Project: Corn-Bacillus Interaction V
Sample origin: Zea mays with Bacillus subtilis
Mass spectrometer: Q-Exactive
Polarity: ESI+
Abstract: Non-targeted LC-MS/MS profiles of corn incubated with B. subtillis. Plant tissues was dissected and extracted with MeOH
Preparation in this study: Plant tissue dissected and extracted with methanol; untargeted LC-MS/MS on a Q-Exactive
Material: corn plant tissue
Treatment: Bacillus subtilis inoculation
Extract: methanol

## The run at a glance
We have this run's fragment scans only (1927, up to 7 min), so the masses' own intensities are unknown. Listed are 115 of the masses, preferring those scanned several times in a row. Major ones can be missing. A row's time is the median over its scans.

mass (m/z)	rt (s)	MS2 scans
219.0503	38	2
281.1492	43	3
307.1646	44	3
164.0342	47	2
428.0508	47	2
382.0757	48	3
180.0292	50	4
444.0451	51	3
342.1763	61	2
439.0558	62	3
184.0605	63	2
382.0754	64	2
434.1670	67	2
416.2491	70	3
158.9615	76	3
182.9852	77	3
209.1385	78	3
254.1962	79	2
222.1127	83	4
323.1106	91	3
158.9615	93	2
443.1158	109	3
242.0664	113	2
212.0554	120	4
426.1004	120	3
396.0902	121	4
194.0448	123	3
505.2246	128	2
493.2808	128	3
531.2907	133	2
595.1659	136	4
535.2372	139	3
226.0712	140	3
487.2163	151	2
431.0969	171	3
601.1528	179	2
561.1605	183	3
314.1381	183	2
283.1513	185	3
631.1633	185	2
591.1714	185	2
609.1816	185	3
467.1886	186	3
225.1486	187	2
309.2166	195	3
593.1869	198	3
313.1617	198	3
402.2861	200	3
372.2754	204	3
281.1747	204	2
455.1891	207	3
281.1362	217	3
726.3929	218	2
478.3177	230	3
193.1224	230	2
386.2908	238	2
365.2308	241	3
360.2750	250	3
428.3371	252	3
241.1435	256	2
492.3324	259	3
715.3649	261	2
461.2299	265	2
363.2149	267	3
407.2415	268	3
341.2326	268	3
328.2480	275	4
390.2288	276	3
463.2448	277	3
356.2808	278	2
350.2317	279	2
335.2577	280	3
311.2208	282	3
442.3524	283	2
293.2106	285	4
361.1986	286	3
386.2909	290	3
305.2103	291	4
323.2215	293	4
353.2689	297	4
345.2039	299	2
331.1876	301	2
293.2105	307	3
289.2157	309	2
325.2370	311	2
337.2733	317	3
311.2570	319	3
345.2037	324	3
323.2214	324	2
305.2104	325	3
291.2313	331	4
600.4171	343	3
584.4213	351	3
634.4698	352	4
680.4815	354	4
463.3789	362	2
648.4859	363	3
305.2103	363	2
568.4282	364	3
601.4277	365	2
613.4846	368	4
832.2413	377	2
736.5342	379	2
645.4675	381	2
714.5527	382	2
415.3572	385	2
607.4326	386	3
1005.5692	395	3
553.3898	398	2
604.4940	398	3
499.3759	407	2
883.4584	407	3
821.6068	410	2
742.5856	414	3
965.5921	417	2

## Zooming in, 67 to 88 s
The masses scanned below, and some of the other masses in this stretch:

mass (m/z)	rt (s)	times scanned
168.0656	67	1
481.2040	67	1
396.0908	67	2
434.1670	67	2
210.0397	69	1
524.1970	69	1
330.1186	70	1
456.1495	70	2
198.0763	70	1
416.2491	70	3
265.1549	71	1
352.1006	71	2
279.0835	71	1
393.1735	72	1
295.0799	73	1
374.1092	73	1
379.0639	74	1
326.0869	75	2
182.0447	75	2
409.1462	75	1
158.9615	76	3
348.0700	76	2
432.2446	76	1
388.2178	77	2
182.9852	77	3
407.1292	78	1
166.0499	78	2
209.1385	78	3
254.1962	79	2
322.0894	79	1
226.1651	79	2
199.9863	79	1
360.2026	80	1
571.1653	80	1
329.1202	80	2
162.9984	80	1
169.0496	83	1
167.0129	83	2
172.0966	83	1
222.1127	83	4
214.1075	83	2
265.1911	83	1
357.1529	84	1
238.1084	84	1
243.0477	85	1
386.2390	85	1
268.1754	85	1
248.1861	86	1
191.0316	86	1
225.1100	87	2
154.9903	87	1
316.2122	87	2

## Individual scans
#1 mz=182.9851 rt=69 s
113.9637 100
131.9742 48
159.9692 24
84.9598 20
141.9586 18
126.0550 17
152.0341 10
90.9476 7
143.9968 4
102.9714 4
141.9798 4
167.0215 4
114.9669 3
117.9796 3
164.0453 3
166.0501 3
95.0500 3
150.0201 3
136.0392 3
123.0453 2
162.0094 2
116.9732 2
Likely inorganic or metal-containing ion. Confidence 0.80.

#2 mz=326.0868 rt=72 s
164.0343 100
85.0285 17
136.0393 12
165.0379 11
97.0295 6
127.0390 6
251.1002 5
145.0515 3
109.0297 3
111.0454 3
Ion C14H16NO8+, likely [M+H]+ of C14H15NO8; structure open. Confidence 0.94.
Structure candidates, most likely first: DIBOA + O-Hex, O=C1C(OC2OC(CO)C(O)C(O)C2O)Oc2ccccc2N1O as [M+H-H2O]+ 0.06 | O=C1Nc2c(OC3OC(CO)C(O)C(O)C3O)cccc2C1=O as [M+H]+ (in silico) 0.04 | O=C1Nc2ccc(OC3OC(CO)C(O)C(O)C3O)cc2C1=O as [M+H]+ (in silico) 0.03 | something else 0.87
Annotated peaks: m/z 164.0343 C8H6NO3+ | m/z 136.0393 C7H6NO2+ | m/z 127.0390 C6H7O3+ | m/z 85.0285 C4H5O2+

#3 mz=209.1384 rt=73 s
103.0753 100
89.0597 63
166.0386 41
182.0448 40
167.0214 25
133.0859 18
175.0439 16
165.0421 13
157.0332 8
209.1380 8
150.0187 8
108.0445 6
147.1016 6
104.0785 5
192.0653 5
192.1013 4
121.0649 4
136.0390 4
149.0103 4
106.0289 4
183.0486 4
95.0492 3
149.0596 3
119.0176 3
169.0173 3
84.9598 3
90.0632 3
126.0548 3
Ion C9H21O5+, likely [M+H]+ of C9H20O5; structure open. Confidence 0.95. Likely class: Organooxygen compounds.
Structure candidates for C9H20O5 [M+H]+, most likely first: COCCOCCOCCOCCO 0.52 | something else 0.48
Annotated peaks: m/z 209.1380 C9H21O5+ (precursor) | m/z 147.1016 C7H15O3+ (loss of C2H6O2) | m/z 121.0649 C8H9O+ | m/z 103.0753 C5H11O2+ | m/z 89.0597 C4H9O2+

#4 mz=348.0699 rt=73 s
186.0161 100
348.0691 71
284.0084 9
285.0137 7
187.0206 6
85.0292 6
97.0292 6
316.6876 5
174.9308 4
Comes out with scan 2, and together they fit one molecule, C14H15NO8, as [M+H]+ there and [M+Na]+ here. So this ion is probably C14H15NNaO8+.
Annotated peaks: m/z 348.0691 C14H15NNaO8+ (precursor) | m/z 186.0161 C8H5NNaO3+ | m/z 97.0292 C5H5O2+ | m/z 85.0292 C4H5O2+

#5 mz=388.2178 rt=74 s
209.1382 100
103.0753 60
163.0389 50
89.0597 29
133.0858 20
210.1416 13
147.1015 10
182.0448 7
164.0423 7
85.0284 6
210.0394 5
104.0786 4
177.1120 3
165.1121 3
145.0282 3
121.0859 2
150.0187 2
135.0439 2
Ion C15H34NO10+, likely [M+NH4]+ of C15H30O10; structure open. Confidence 1.00. Likely class: Organooxygen compounds.
Structure candidates for C15H30O10 [M+NH4]+, most likely first: COCCOCCOCCOCCOC1OC(CO)C(O)C(O)C1O (in silico) 0.22 | something else 0.78
Annotated peaks: m/z 209.1382 C9H21O5+ | m/z 182.0448 C8H8NO4+ | m/z 163.0389 C9H7O3+ | m/z 147.1015 C7H15O3+ | m/z 103.0753 C5H11O2+ | m/z 89.0597 C4H9O2+ | m/z 85.0284 C4H5O2+

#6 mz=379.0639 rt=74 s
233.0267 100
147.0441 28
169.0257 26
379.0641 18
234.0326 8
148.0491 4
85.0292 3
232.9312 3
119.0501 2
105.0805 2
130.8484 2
Tentatively Coumaroyl + C6H9O8, O=C(C=Cc1ccc(O)cc1)OC(C(=O)O)C(O)C(O)C(O)C(=O)O (C15H16O10, [M+Na]+). Confidence 0.65.
Structure candidates for C15H16O10 [M+Na]+, most likely first: Coumaroyl + C6H9O8, O=C(C=Cc1ccc(O)cc1)OC(C(=O)O)C(O)C(O)C(O)C(=O)O 0.65 | something else 0.35
Annotated peaks: m/z 379.0641 C15H16NaO10+ (precursor) | m/z 233.0267 C6H10NaO8+ | m/z 169.0257 C9H6NaO2+ | m/z 147.0441 C9H7O2+

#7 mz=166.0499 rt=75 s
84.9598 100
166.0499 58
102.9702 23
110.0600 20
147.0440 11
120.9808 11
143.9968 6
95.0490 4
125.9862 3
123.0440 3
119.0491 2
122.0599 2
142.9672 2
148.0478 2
The ion is C8H8NO3+. May be an in-source fragment. Some main peaks are unassigned, so the spectrum may be mixed.

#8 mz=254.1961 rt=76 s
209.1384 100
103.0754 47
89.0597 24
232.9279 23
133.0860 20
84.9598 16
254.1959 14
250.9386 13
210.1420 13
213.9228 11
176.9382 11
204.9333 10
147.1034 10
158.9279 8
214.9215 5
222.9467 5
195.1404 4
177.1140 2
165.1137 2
Tentative composition C11H28NO5+. This scan alone may not settle the call. Confidence 0.73.
Structure candidates for C11H24O5 [M+NH4]+, most likely first: 1-[2-[2-(2-ethoxyethoxy)ethoxy]ethoxy]-2-methoxyethane, CCOCCOCCOCCOCCOC 0.13 | something else 0.87
Annotated peaks: m/z 254.1959 C11H28NO5+ (precursor) | m/z 209.1384 C9H21O5+ (loss of C2H7N) | m/z 103.0754 C5H11O2+ | m/z 89.0597 C4H9O2+

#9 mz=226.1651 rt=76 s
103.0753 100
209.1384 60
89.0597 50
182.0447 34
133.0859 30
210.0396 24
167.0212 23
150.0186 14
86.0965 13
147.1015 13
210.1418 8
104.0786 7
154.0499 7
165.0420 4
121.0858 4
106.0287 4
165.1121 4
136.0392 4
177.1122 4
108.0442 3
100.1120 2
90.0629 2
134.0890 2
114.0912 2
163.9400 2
Comes out with scan 3, and together they fit one molecule, C9H20O5, as [M+H]+ there and [M+NH4]+ here. Tentatively COCCOCCOCCOCCO (C9H20O5, [M+NH4]+). Confidence 0.61. Likely class: Organooxygen compounds.
Structure candidates for C9H20O5 [M+NH4]+, most likely first: COCCOCCOCCOCCO 0.61 | something else 0.39
Annotated peaks: m/z 209.1384 C9H21O5+ (loss of NH3) | m/z 165.1121 C7H17O4+ (loss of C2H7NO) | m/z 147.1015 C7H15O3+ | m/z 103.0753 C5H11O2+ | m/z 89.0597 C4H9O2+

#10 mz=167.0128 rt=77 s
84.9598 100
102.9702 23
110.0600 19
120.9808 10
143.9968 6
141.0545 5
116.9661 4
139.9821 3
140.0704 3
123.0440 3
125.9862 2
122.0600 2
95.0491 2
Likely inorganic or metal-containing ion. Confidence 0.80.

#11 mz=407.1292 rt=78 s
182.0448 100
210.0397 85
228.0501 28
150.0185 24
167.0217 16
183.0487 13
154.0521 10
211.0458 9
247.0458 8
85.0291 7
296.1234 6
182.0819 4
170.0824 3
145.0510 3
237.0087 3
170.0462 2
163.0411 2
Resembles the [M+NH4]+ spectrum of HMBOA + O-Hex (COc1ccc2c(c1)OC(OC1OC(CO)C(O)C(O)C1O)C(=O)N2, m/z 375.1398); the precursor differs by +O2. Formula C15H19NO11, [M+NH4]+. Reads as two more oxygens. The scaffold is a hypothesis.
Annotated peaks: m/z 228.0501 C9H10NO6+ | m/z 210.0397 C9H8NO5+ | m/z 182.0448 C8H8NO4+ | m/z 167.0217 C7H5NO4+• | m/z 85.0291 C4H5O2+

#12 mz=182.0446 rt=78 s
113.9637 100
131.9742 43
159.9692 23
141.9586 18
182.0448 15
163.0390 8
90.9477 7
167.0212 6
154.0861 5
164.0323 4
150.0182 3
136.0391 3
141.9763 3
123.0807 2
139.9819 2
The ion is C8H8NO4+. This scan alone may not settle the call. Some main peaks are unassigned, so the spectrum may be mixed.

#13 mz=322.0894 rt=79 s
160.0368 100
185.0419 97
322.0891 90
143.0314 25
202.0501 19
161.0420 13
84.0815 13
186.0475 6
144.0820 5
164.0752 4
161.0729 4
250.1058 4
Ion C13H17NNaO7+, likely [M+Na]+ of C13H17NO7; structure open. Confidence 0.99.
Structure candidates for C13H17NO7 [M+Na]+, most likely first: anthraniloyl-O-glucose, Nc1ccccc1C(=O)OC1OC(CO)C(O)C(O)C1O 0.36 | O=C(O)c1ccccc1NC1OC(CO)C(O)C(O)C1O 0.07 | something else 0.57
Annotated peaks: m/z 322.0891 C13H17NNaO7+ (precursor) | m/z 202.0501 C11H8NO3+ | m/z 185.0419 C6H10NaO5+ | m/z 160.0368 C7H7NNaO2+ | m/z 143.0314 C4H8NaO4+ | m/z 84.0815 C5H10N+

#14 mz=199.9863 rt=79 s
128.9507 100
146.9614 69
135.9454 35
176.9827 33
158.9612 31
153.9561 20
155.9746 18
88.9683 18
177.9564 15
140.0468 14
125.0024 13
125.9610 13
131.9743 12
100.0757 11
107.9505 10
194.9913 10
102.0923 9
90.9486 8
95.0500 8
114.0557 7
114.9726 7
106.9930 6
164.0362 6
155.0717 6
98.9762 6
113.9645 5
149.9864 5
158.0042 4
Likely inorganic or metal-containing ion. Confidence 0.80.

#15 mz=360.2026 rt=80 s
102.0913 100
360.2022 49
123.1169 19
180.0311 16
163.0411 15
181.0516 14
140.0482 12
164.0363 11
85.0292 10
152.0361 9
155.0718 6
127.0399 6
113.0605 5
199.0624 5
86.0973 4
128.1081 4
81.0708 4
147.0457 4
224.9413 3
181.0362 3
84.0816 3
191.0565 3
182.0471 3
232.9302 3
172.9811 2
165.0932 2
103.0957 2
Tentative composition C17H30NO7+. This scan alone may not settle the call. Confidence 0.78.
Annotated peaks: m/z 360.2022 C17H30NO7+ (precursor) | m/z 181.0516 C12H7NO+• | m/z 127.0399 C6H7O3+ | m/z 123.1169 C9H15+ | m/z 113.0605 C6H9O2+ | m/z 102.0913 C5H12NO+ | m/z 86.0973 C5H12N+ | m/z 85.0292 C4H5O2+

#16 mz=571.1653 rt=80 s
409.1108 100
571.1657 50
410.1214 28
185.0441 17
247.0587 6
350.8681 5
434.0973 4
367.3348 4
Likely Sibiricose A6, COc1cc(C=CC(=O)OC2C(O)C(CO)OC2(CO)OC2OC(CO)C(O)C(O)C2O)cc(OC)c1O or a close isomer (C23H32O15, [M+Na]+). Confidence 0.88.
Annotated peaks: m/z 571.1657 C23H32NaO15+ (precursor) | m/z 410.1214 C19H22O10+• | m/z 409.1108 C17H22NaO10+ | m/z 247.0587 C11H12NaO5+ | m/z 185.0441 C8H9O5+

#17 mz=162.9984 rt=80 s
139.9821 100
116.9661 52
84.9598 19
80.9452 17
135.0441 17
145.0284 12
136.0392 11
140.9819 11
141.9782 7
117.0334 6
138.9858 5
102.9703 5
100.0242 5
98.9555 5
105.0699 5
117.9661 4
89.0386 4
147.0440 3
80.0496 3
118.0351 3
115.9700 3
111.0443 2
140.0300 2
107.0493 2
Likely inorganic or metal-containing ion. Confidence 0.80.

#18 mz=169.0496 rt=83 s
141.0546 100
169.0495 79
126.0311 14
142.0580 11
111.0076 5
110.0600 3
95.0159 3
The ion is C8H9O4+. Confidence 1.00. Likely class: Organooxygen compounds.
Annotated peaks: m/z 169.0495 C8H9O4+ (precursor) | m/z 141.0546 C7H9O3+ (loss of CO) | m/z 126.0311 C6H6O3+• | m/z 111.0076 C5H3O3+ (loss of C3H6O)

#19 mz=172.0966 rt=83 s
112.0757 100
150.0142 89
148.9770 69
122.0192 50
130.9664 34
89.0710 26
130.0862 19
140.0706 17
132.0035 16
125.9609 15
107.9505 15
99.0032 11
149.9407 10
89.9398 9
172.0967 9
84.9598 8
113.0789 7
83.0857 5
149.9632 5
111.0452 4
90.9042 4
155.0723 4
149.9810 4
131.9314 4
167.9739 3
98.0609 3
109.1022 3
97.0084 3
Ion C8H14NO3+, likely [M+H]+ of C8H13NO3; structure open. Some main peaks are unassigned, so the spectrum may be mixed.

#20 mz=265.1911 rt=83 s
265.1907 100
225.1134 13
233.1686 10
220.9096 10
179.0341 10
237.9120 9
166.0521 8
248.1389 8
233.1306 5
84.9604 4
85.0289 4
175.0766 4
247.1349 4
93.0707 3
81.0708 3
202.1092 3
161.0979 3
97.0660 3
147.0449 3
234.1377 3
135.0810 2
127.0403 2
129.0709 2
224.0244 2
Tentative composition C15H25N2O2+. This scan alone may not settle the call.

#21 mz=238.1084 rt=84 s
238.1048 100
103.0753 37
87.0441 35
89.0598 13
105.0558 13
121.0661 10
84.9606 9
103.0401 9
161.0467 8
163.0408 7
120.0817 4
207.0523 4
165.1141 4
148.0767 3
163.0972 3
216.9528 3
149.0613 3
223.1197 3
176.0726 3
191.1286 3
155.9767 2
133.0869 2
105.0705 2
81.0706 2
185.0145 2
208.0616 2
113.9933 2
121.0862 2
Low-mass fragments fit 120.0817 C8H10N+, 105.0705 C8H9+, 89.0598 C4H9O2+, 87.0441 C4H7O2+, 81.0706 C6H9+. Commonly read as 89.0598 (polyethylene glycol unit), though other structures fit. Formula candidates: C12H16NO4+ 0.27.

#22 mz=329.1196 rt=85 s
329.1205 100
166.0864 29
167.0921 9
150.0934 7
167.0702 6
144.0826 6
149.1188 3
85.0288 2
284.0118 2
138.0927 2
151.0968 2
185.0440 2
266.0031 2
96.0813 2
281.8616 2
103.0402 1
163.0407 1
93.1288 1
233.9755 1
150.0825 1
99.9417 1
The ion is C13H22NaO8+. This scan alone may not settle the call.

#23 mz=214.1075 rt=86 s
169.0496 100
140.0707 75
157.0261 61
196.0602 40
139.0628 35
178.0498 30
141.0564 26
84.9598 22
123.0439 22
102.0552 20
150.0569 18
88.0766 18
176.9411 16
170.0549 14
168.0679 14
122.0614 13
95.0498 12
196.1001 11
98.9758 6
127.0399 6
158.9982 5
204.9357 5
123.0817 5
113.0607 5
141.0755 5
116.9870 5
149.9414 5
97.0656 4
The ion is C10H16NO4+. Confidence 0.90.
Annotated peaks: m/z 169.0496 C8H9O4+ (loss of C2H7N) | m/z 141.0564 C10H7N+• | m/z 140.0707 C7H10NO2+ (loss of C3H6O2) | m/z 139.0628 C7H9NO2+• | m/z 127.0399 C6H7O3+ (loss of C4H9NO) | m/z 123.0439 C7H7O2+ (loss of C3H9NO2) | m/z 102.0552 C4H8NO2+ | m/z 97.0656 C6H9O+ | m/z 95.0498 C6H7O+ | m/z 88.0766 C4H10NO+

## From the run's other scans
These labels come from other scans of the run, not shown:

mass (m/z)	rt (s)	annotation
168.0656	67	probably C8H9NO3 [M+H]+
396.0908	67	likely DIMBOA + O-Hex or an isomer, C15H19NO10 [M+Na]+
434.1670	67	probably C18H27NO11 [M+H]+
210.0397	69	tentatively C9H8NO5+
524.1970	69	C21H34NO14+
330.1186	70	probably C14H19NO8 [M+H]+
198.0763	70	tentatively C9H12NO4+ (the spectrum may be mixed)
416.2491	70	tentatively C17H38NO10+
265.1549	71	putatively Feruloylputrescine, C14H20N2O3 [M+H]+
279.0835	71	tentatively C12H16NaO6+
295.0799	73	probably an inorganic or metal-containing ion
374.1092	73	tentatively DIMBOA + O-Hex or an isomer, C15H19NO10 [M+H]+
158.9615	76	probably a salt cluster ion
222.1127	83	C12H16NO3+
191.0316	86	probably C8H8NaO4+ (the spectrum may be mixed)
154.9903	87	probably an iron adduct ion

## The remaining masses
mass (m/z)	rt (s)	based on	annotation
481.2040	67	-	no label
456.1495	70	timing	probably [M+Na]+ of the molecule that gives 434.1670 (C18H27NO11)
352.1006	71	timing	probably [M+Na]+ of the molecule that gives 330.1186 (C14H19NO8)
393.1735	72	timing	probably [M+Na]+ of the molecule that gives 388.2178 (C15H30O10)
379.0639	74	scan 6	tentatively Coumaroyl + C6H9O8, C15H16O10 [M+Na]+
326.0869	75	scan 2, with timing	probably [M+H]+ of the molecule that gives 348.0700 (C14H15NO8)
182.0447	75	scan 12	probably C8H8NO4+ (the spectrum may be mixed)
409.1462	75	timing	probably [M+K]+ of the molecule that gives 388.2178 (C15H30O10)
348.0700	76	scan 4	probably C14H15NO8 [M+Na]+
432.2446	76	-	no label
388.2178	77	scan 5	probably C15H30O10 [M+NH4]+
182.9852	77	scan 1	probably an inorganic or metal-containing ion
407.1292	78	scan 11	probably C15H19NO11 [M+NH4]+
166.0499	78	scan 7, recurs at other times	probably C8H8NO3+ (the spectrum may be mixed) (perhaps background, or a peak's tail)
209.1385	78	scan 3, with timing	probably [M+H]+ of the molecule that gives 226.1651 (tentatively COCCOCCOCCOCCO), usually a lab contaminant
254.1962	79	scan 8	tentatively C11H28NO5+
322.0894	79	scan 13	probably C13H17NO7 [M+Na]+
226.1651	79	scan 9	tentatively COCCOCCOCCOCCO, C9H20O5 [M+NH4]+, usually a lab contaminant
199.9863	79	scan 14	probably an inorganic or metal-containing ion
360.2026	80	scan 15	tentatively C17H30NO7+
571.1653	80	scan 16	likely Sibiricose A6 or an isomer, C23H32O15 [M+Na]+
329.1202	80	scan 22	probably C13H22NaO8+
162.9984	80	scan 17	probably an inorganic or metal-containing ion
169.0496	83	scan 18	C8H9O4+
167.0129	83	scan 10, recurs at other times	probably an inorganic or metal-containing ion (perhaps background, or a peak's tail)
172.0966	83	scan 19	probably C8H13NO3 [M+H]+ (the spectrum may be mixed)
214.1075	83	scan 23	C10H16NO4+
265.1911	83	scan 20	tentatively C15H25N2O2+
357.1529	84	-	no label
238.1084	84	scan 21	no label
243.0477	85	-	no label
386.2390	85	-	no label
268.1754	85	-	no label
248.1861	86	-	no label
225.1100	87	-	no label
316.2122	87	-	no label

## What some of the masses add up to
- At 67 s, 2 masses probably come from one molecule, C18H27NO11: 434.1670 [M+H]+ and 456.1495 [M+Na]+.
- At 70 s, 2 masses probably come from one molecule, C14H19NO8: 330.1186 [M+H]+ and 352.1006 [M+Na]+.
- At 76 s, 2 masses probably come from one molecule, C14H15NO8: 348.0700 [M+Na]+ and 326.0869 [M+H]+.
- At 77 s, 3 masses probably come from one molecule, C15H30O10: 388.2178 [M+NH4]+, 393.1735 [M+Na]+ and 409.1462 [M+K]+.
- At 79 s, 2 masses probably come from one molecule, tentatively COCCOCCOCCOCCO (C9H20O5), usually a lab contaminant: 226.1651 [M+NH4]+ and 209.1385 [M+H]+.